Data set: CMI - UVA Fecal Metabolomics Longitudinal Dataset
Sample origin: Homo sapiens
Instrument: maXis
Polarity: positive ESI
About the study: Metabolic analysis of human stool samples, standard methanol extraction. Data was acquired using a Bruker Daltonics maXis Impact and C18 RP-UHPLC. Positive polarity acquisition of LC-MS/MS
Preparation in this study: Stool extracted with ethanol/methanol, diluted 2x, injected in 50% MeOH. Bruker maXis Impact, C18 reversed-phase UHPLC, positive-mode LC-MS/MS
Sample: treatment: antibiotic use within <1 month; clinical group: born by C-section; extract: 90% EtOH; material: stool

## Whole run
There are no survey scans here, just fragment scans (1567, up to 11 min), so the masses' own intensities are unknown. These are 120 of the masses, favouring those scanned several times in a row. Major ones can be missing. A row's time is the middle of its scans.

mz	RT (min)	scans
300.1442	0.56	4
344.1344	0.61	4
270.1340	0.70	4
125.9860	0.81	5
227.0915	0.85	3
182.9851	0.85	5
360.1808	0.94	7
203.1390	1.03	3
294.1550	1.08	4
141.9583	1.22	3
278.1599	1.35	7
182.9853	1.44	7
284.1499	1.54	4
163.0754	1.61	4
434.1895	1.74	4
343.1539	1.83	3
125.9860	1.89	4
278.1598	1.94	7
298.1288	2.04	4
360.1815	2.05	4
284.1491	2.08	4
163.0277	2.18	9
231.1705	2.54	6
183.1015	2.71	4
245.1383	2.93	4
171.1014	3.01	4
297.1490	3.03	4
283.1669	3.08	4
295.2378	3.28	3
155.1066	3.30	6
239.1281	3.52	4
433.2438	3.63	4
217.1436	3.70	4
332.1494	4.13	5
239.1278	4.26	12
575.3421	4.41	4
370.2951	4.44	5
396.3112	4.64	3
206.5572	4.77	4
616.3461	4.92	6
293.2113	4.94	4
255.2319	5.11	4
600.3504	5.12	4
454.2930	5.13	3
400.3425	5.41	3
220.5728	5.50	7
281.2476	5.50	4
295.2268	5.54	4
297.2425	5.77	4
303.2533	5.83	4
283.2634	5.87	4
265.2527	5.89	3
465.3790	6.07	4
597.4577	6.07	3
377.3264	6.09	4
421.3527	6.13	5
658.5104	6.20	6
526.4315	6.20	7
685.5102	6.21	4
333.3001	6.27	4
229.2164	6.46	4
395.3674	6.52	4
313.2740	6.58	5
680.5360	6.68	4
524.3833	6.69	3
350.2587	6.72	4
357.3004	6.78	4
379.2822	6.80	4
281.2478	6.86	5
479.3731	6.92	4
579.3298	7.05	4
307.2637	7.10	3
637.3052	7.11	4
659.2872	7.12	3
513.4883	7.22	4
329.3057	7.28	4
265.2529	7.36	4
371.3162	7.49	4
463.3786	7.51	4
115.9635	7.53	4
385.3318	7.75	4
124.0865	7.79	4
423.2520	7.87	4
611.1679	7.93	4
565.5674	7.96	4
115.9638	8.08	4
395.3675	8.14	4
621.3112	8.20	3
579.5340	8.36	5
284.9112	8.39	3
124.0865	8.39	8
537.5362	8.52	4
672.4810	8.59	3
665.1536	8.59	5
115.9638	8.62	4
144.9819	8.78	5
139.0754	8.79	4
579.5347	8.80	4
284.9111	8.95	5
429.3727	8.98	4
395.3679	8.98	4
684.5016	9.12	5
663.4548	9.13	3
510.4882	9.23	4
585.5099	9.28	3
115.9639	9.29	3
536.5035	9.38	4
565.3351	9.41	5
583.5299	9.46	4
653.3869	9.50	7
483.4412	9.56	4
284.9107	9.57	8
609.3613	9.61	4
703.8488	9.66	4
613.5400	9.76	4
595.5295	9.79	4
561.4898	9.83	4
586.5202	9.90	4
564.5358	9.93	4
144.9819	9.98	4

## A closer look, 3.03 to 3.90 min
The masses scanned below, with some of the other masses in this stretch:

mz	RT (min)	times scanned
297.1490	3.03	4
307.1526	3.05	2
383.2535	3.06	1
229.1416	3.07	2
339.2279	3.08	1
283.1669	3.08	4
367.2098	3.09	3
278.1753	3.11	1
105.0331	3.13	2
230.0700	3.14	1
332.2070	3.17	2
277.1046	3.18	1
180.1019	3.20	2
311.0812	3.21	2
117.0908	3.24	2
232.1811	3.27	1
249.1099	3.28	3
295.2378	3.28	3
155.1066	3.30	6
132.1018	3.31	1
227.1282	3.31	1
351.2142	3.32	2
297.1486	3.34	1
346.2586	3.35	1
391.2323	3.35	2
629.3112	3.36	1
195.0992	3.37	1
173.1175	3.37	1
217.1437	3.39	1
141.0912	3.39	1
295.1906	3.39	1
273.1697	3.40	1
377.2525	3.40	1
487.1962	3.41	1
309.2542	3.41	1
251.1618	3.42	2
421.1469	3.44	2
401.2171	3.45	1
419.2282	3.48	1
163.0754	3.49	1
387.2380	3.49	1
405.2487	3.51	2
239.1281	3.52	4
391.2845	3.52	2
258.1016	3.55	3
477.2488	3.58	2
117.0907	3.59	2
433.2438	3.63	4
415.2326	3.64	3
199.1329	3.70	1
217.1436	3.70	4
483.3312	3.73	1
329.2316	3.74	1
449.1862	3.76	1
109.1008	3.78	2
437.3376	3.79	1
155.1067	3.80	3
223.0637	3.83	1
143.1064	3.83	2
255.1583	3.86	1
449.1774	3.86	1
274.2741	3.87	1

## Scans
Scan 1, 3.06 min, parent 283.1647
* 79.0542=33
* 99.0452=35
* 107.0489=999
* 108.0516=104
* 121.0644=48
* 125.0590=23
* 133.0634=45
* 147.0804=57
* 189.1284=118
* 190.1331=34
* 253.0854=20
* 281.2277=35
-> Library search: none. Tentative formulas, best first: C14H23N2O4+, score 0.14. By mass alone: 107.0489 C7H7O+.

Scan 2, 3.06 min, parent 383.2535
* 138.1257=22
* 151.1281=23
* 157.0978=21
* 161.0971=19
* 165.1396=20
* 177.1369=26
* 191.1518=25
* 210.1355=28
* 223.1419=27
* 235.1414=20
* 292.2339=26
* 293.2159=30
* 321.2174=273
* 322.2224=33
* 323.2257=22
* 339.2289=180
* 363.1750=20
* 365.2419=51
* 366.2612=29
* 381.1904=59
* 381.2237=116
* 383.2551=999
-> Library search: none. No formula scored well. Mass differences fit H2O to 365.2419.

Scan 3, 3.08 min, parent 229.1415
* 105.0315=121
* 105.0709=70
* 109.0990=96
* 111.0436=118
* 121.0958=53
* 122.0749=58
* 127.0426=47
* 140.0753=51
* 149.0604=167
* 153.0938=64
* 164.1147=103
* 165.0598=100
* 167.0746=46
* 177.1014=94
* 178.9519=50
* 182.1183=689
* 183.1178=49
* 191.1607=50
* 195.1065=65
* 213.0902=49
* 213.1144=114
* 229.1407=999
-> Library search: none. No formula scored well. By mass alone: 111.0436 C6H7O2+.

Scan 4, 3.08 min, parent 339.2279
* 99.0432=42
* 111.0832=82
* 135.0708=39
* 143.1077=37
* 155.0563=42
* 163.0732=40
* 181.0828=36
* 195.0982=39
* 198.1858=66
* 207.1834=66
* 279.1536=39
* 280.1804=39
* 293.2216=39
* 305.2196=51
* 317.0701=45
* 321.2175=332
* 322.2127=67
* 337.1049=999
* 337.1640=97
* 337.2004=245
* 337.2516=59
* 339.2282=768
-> Peaks explained: 321.2175 C18H29N2O3+, 99.0432 C5H7O2+. Ion formula probably C18H31N2O4+.

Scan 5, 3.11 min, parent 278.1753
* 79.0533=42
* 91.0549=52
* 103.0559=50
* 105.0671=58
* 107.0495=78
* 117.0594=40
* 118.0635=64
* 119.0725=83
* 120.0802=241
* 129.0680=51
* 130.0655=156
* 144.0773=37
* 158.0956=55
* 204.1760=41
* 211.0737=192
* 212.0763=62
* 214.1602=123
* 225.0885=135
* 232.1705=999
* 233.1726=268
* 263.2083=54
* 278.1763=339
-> Composition C16H24NO3+; not identified further. This scan alone may not settle the call.

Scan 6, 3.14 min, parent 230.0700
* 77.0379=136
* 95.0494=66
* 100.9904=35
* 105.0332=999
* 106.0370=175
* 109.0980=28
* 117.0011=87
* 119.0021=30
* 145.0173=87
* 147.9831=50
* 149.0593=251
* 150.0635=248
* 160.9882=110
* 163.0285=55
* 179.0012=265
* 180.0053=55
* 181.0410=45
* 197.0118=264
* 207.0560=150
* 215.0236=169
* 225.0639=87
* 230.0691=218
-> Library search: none. No formula scored well. By mass alone: 95.0494 C6H7O+, 77.0379 C6H5+.

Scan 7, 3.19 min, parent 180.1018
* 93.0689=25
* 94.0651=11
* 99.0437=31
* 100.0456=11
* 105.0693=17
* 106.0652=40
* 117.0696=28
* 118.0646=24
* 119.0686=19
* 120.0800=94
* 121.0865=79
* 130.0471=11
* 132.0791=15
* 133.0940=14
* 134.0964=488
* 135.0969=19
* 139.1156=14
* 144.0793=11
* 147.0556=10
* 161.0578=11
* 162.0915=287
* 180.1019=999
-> Assigned product ions: 162.0915 C10H12NO+, 134.0964 C9H12N+. C10H14NO2+; most likely C10H13NO2 as [M+H]+. No structure assigned.

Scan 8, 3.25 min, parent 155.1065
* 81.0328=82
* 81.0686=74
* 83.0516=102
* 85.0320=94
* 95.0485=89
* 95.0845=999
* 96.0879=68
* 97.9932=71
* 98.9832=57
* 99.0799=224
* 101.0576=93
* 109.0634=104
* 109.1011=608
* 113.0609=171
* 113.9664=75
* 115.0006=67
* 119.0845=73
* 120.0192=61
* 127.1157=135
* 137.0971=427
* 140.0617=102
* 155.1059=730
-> C9H15O2+; most likely C9H14O2 as [M+H]+. No structure assigned. Class: Lactones. This scan alone may not settle the call.
Possible structures for C9H14O2 [M+H]+ (probability): Octahydrocoumarin, trans-(-)-, O=C1CCC2CCCCC2O1 30%; 5-pent-1-enyloxolan-2-one, CCCC=CC1CCC(=O)O1 16%; 5-(3-methylbut-1-enyl)oxolan-2-one, CC(C)C=CC1CCC(=O)O1 4%; 5-(2,2-dimethylcyclopropyl)oxolan-2-one, CC1(C)CC1C1CCC(=O)O1 3%; not listed 47%

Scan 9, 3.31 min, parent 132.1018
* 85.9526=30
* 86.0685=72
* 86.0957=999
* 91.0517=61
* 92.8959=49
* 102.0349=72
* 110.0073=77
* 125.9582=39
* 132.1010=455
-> C6H14NO2+; most likely C6H13NO2 as [M+H]+. No structure assigned. Class: Carboxylic acids and derivatives.
Possible structures for C6H13NO2 [M+H]+ (probability): Leucine, CC(C)CC(N)C(=O)O 47%; not listed 53%

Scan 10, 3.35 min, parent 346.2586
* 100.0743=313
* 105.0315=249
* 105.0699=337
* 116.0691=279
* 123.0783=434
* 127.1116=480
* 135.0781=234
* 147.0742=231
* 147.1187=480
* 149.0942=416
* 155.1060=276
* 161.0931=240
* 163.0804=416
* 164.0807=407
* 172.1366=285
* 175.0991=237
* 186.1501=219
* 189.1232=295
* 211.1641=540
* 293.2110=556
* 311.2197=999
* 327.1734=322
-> Ion formula probably C18H36NO5+. Some main peaks are unassigned, so the spectrum may be mixed.

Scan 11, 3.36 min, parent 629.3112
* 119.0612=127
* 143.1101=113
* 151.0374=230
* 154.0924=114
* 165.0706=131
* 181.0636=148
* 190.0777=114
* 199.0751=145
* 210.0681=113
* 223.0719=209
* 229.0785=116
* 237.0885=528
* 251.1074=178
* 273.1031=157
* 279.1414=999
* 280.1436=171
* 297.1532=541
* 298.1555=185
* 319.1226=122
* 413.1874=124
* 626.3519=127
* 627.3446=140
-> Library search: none. No formula scored well.

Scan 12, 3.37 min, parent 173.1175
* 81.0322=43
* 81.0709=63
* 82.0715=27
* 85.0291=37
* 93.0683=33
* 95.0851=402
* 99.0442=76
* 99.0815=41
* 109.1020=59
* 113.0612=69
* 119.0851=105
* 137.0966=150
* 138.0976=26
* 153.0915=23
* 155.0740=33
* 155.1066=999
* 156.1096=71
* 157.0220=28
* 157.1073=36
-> C9H17O3+; most likely C9H16O3 as [M+H]+. No structure assigned. This scan alone may not settle the call.

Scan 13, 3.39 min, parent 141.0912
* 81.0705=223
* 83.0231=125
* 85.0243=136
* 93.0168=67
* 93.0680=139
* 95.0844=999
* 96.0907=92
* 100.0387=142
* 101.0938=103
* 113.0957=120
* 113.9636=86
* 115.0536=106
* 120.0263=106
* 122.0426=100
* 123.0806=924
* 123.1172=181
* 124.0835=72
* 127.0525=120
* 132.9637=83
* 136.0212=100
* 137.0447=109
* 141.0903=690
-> Assigned ions: 123.0806 C8H11O+, 113.0957 C7H13O+, 95.0844 C7H11+, 81.0705 C6H9+. Composition C8H13O2+; not identified further.

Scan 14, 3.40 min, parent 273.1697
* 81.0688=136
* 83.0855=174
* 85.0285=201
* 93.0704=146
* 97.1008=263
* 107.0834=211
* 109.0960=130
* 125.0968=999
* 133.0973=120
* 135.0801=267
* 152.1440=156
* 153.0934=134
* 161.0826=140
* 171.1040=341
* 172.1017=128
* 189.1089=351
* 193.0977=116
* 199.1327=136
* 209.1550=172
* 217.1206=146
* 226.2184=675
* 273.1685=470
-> Ion formula probably C14H25O5+. This scan alone may not settle the call.

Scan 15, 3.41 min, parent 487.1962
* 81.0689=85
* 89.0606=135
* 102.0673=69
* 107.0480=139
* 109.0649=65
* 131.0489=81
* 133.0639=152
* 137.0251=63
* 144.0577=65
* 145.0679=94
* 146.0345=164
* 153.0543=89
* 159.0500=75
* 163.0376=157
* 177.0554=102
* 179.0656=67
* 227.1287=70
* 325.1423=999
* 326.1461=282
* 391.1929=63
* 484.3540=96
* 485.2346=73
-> Peaks explained: 325.1423 C20H21O4+, 153.0543 C8H9O3+, 133.0639 C9H9O+, 107.0480 C7H7O+. Composition C26H31O9+; not identified further.

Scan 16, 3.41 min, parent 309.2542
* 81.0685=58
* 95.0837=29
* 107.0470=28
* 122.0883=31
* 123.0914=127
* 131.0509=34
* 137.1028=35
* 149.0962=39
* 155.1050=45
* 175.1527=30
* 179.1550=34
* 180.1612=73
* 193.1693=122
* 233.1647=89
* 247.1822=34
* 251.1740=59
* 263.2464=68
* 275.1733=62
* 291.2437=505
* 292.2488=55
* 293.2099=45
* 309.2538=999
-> Ion formula probably C18H33N2O2+.

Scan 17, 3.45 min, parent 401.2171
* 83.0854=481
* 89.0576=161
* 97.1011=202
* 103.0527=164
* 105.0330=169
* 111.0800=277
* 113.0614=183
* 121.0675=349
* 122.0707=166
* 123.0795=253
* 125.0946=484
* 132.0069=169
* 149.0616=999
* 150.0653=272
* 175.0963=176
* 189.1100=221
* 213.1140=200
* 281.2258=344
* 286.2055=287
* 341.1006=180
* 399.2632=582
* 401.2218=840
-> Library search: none. No formula scored well. By mass alone: 111.0800 C7H11O+, 97.1011 C7H13+, 83.0854 C6H11+.

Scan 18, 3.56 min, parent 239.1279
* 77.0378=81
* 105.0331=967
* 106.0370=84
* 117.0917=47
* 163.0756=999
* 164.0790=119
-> C13H19O4+; most likely C13H18O4 as [M+H]+. No structure assigned. Class: Benzene and substituted derivatives.

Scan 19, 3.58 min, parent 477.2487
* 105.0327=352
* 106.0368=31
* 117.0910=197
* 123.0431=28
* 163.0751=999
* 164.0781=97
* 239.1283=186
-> Comes out with scan 18, and together they fit one molecule, C13H18O4, as [M+H]+ there and [2M+H]+ here. So this ion is probably C26H37O8+.

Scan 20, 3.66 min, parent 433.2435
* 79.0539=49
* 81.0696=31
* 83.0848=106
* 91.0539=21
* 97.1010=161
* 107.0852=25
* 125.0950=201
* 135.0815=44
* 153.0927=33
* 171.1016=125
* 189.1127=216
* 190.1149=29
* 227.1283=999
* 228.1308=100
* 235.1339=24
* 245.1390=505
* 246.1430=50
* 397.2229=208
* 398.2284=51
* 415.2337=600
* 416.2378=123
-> Ion formula probably C21H37O9+.

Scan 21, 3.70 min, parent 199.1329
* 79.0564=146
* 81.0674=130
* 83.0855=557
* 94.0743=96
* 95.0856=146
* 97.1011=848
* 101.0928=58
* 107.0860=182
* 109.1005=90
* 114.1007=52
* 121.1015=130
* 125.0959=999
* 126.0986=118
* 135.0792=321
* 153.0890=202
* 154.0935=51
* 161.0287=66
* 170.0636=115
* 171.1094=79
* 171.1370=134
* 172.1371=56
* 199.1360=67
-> Peaks explained: 135.0792 C9H11O+, 125.0959 C8H13O+, 107.0860 C8H11+, 97.1011 C7H13+, 95.0856 C7H11+, 83.0855 C6H11+. Composition C11H19O3+; not identified further.
Possible structures for C11H20O4 [M+H-H2O]+ (probability): azelaic acid monoethyl ester, CCOC(=O)CCCCCCCC(=O)O 30%; not listed 70%

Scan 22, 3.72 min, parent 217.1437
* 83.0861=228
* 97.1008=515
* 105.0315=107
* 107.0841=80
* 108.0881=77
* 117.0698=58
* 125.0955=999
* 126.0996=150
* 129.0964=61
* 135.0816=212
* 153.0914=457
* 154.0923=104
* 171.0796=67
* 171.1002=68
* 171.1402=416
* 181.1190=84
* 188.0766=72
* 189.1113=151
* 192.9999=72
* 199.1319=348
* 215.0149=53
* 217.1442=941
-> [M+H]+ of C11H20O4; best candidate, uncertain: azelaic acid monoethyl ester, CCOC(=O)CCCCCCCC(=O)O. This scan alone may not settle the call.
Possible structures for C11H20O4 [M+H]+ (probability): azelaic acid monoethyl ester, CCOC(=O)CCCCCCCC(=O)O 65%; not listed 35%

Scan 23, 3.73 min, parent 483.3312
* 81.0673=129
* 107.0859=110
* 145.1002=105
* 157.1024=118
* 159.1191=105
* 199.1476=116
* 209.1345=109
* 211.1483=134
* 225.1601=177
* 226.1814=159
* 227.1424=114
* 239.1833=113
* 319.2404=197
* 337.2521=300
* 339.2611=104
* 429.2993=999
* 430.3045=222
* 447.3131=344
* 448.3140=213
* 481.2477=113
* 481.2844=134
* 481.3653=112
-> Assigned product ions: 429.2993 C27H41O4+, 337.2521 C24H33O+. C27H47O7+; most likely C27H46O7 as [M+H]+. No structure assigned.

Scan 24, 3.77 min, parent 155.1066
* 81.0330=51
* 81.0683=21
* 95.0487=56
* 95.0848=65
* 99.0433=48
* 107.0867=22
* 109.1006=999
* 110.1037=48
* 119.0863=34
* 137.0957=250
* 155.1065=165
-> Composition C9H15O2+; not identified further.

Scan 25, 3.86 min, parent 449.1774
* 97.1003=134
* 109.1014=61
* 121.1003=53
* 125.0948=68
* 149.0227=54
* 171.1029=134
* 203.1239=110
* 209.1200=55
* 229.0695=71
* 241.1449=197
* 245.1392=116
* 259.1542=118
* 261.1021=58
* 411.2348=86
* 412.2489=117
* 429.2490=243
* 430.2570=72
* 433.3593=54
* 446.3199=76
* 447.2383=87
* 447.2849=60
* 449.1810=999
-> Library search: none. No formula scored well. By mass alone: 121.1003 C9H13+, 109.1014 C8H13+.

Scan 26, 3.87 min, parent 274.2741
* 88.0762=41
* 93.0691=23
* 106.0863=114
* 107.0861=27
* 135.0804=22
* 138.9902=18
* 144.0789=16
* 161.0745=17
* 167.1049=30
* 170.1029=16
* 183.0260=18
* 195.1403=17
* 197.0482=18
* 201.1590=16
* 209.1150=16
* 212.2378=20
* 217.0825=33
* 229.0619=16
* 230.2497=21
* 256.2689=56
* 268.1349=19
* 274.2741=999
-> Fragment formulas: 212.2378 C14H30N+, 107.0861 C8H11+, 106.0863 C4H12NO2+, 93.0691 C7H9+, 88.0762 C4H10NO+. Composition C16H36NO2+; not identified further.

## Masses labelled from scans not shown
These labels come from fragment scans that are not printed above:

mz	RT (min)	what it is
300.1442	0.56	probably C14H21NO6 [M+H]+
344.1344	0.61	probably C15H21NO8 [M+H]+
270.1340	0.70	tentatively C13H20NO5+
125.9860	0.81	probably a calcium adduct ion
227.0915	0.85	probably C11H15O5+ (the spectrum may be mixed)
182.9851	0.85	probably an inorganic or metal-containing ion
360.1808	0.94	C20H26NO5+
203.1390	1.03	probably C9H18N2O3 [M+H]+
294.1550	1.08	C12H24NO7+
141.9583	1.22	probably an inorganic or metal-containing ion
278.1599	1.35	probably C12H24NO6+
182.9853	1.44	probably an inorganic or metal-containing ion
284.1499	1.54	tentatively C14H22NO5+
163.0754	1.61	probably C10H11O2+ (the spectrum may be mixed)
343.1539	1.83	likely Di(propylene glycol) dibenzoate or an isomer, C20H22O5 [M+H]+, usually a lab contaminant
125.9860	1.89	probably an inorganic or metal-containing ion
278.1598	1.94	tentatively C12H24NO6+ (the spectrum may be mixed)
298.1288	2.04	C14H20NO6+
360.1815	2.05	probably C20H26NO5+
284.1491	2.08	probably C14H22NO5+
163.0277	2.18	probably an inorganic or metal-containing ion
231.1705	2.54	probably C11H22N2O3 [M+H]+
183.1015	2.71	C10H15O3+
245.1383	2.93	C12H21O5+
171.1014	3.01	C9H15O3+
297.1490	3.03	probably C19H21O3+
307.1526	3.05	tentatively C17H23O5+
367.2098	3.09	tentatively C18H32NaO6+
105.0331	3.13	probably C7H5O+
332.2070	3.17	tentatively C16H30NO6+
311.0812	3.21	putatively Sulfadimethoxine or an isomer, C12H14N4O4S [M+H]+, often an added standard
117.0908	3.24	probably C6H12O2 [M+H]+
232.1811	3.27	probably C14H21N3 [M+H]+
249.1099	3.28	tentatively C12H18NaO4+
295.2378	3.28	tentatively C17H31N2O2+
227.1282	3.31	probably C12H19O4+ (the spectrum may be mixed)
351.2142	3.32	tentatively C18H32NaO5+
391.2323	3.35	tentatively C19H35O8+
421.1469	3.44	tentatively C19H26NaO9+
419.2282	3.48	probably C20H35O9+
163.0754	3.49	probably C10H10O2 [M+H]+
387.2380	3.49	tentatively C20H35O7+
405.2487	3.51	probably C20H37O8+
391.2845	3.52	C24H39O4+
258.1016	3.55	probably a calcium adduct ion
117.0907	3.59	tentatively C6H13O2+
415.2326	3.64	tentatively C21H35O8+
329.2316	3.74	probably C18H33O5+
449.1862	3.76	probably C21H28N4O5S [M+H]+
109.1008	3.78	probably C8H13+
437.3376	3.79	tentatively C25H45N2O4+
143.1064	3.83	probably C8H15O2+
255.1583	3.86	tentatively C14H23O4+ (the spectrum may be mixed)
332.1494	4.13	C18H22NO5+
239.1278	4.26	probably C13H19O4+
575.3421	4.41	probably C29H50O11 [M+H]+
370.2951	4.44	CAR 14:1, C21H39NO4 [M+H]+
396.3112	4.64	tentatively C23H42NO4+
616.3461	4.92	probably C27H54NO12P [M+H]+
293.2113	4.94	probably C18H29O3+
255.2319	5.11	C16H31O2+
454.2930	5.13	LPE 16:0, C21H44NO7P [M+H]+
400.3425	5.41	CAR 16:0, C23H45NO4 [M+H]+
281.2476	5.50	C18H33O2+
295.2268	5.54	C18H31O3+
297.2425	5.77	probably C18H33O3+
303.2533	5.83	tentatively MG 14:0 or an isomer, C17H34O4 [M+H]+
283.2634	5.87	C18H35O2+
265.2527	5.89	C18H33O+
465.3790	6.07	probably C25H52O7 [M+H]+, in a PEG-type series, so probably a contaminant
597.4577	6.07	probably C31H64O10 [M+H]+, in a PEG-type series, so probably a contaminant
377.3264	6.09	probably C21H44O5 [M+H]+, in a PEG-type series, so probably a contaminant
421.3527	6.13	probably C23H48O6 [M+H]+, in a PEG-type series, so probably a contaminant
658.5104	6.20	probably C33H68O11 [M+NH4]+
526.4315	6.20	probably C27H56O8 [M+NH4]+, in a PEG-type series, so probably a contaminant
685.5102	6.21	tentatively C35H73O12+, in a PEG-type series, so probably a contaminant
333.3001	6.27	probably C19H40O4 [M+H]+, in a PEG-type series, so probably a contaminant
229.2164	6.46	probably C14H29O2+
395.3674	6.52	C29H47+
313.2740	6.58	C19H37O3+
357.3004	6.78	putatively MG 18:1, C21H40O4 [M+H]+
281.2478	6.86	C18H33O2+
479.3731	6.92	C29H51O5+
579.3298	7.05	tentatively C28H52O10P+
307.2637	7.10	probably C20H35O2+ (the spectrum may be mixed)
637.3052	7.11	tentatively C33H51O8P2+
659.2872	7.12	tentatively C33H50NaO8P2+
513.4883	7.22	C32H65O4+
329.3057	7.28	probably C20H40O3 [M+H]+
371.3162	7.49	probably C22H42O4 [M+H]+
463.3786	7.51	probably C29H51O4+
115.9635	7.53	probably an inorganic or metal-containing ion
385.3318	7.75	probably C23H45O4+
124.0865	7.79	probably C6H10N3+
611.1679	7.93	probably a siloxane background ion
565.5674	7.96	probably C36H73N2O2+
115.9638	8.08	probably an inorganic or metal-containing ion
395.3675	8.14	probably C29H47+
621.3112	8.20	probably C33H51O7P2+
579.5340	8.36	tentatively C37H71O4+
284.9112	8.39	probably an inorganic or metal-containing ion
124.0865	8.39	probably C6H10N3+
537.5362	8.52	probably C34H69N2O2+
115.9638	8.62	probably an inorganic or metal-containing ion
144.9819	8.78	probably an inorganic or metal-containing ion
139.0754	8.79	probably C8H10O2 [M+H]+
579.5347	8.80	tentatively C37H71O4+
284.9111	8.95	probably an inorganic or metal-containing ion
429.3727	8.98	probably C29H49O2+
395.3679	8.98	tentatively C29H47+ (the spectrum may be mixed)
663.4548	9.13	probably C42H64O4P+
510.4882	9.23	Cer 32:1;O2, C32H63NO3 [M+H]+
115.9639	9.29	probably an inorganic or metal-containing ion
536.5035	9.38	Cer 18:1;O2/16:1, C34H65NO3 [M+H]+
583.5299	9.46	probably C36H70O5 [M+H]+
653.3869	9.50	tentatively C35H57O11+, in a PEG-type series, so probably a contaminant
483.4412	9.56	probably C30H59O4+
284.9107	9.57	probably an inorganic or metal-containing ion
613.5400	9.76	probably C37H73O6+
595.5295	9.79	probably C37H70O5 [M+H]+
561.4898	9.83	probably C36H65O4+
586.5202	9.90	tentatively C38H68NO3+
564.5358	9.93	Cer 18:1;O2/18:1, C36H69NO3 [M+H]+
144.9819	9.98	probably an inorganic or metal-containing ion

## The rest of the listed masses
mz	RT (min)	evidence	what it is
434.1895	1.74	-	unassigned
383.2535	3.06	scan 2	unassigned
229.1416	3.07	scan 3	unassigned
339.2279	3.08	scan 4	tentatively C18H31N2O4+
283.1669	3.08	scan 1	unassigned
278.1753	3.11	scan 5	probably C16H24NO3+
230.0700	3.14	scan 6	unassigned
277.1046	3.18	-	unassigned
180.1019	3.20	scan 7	probably C10H13NO2 [M+H]+
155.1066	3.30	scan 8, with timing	probably [M+H-H2O]+ of the molecule that gives 173.1175 (C9H16O3)
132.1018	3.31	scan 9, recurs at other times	probably C6H13NO2 [M+H]+ (perhaps background, or a peak's tail)
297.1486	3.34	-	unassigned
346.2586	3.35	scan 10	tentatively C18H36NO5+ (the spectrum may be mixed)
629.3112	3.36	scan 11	unassigned
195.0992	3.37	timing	probably [M+Na]+ of the molecule that gives 173.1175 (C9H16O3)
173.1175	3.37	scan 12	probably C9H16O3 [M+H]+
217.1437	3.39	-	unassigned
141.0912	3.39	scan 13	C8H13O2+
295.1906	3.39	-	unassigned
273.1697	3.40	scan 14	tentatively C14H25O5+
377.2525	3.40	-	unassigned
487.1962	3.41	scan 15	C26H31O9+
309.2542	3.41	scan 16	tentatively C18H33N2O2+
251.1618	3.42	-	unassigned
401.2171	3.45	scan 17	unassigned
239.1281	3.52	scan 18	probably C13H18O4 [M+H]+
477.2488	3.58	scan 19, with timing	probably [2M+H]+ of the molecule that gives 239.1281 (C13H18O4)
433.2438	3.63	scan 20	tentatively C21H37O9+
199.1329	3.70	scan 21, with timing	probably [M+H-H2O]+ of the molecule that gives 217.1436 (tentatively azelaic acid monoethyl ester)
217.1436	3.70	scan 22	tentatively azelaic acid monoethyl ester, C11H20O4 [M+H]+
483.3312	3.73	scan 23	probably C27H46O7 [M+H]+
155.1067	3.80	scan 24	C9H15O2+
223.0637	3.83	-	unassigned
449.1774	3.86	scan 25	unassigned
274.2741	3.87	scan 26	probably C16H36NO2+
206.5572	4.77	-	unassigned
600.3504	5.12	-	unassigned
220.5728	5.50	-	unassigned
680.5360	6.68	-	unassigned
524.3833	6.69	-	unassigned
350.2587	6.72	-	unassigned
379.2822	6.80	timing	probably [M+Na]+ of the molecule that gives 357.3004 (putatively MG 18:1)
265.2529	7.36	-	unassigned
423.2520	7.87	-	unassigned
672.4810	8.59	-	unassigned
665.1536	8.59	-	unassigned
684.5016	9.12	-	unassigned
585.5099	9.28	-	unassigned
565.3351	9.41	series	probably an ethoxylated polymer, in a series 44.026 Da apart in neutral mass
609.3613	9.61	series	probably an ethoxylated polymer, in a series 44.026 Da apart in neutral mass
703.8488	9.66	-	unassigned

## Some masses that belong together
- At 3.37 min, 3 masses probably come from one molecule, C9H16O3: 173.1175 [M+H]+, 195.0992 [M+Na]+ and 155.1066 [M+H-H2O]+.
- At 3.52 min, 2 masses probably come from one molecule, C13H18O4: 239.1281 [M+H]+ and 477.2488 [2M+H]+.
- At 3.70 min, 2 masses probably come from one molecule, tentatively azelaic acid monoethyl ester (C11H20O4): 217.1436 [M+H]+ and 199.1329 [M+H-H2O]+.
- At 6.78 min, 2 masses probably come from one molecule, putatively MG 18:1 (C21H40O4): 357.3004 [M+H]+ and 379.2822 [M+Na]+.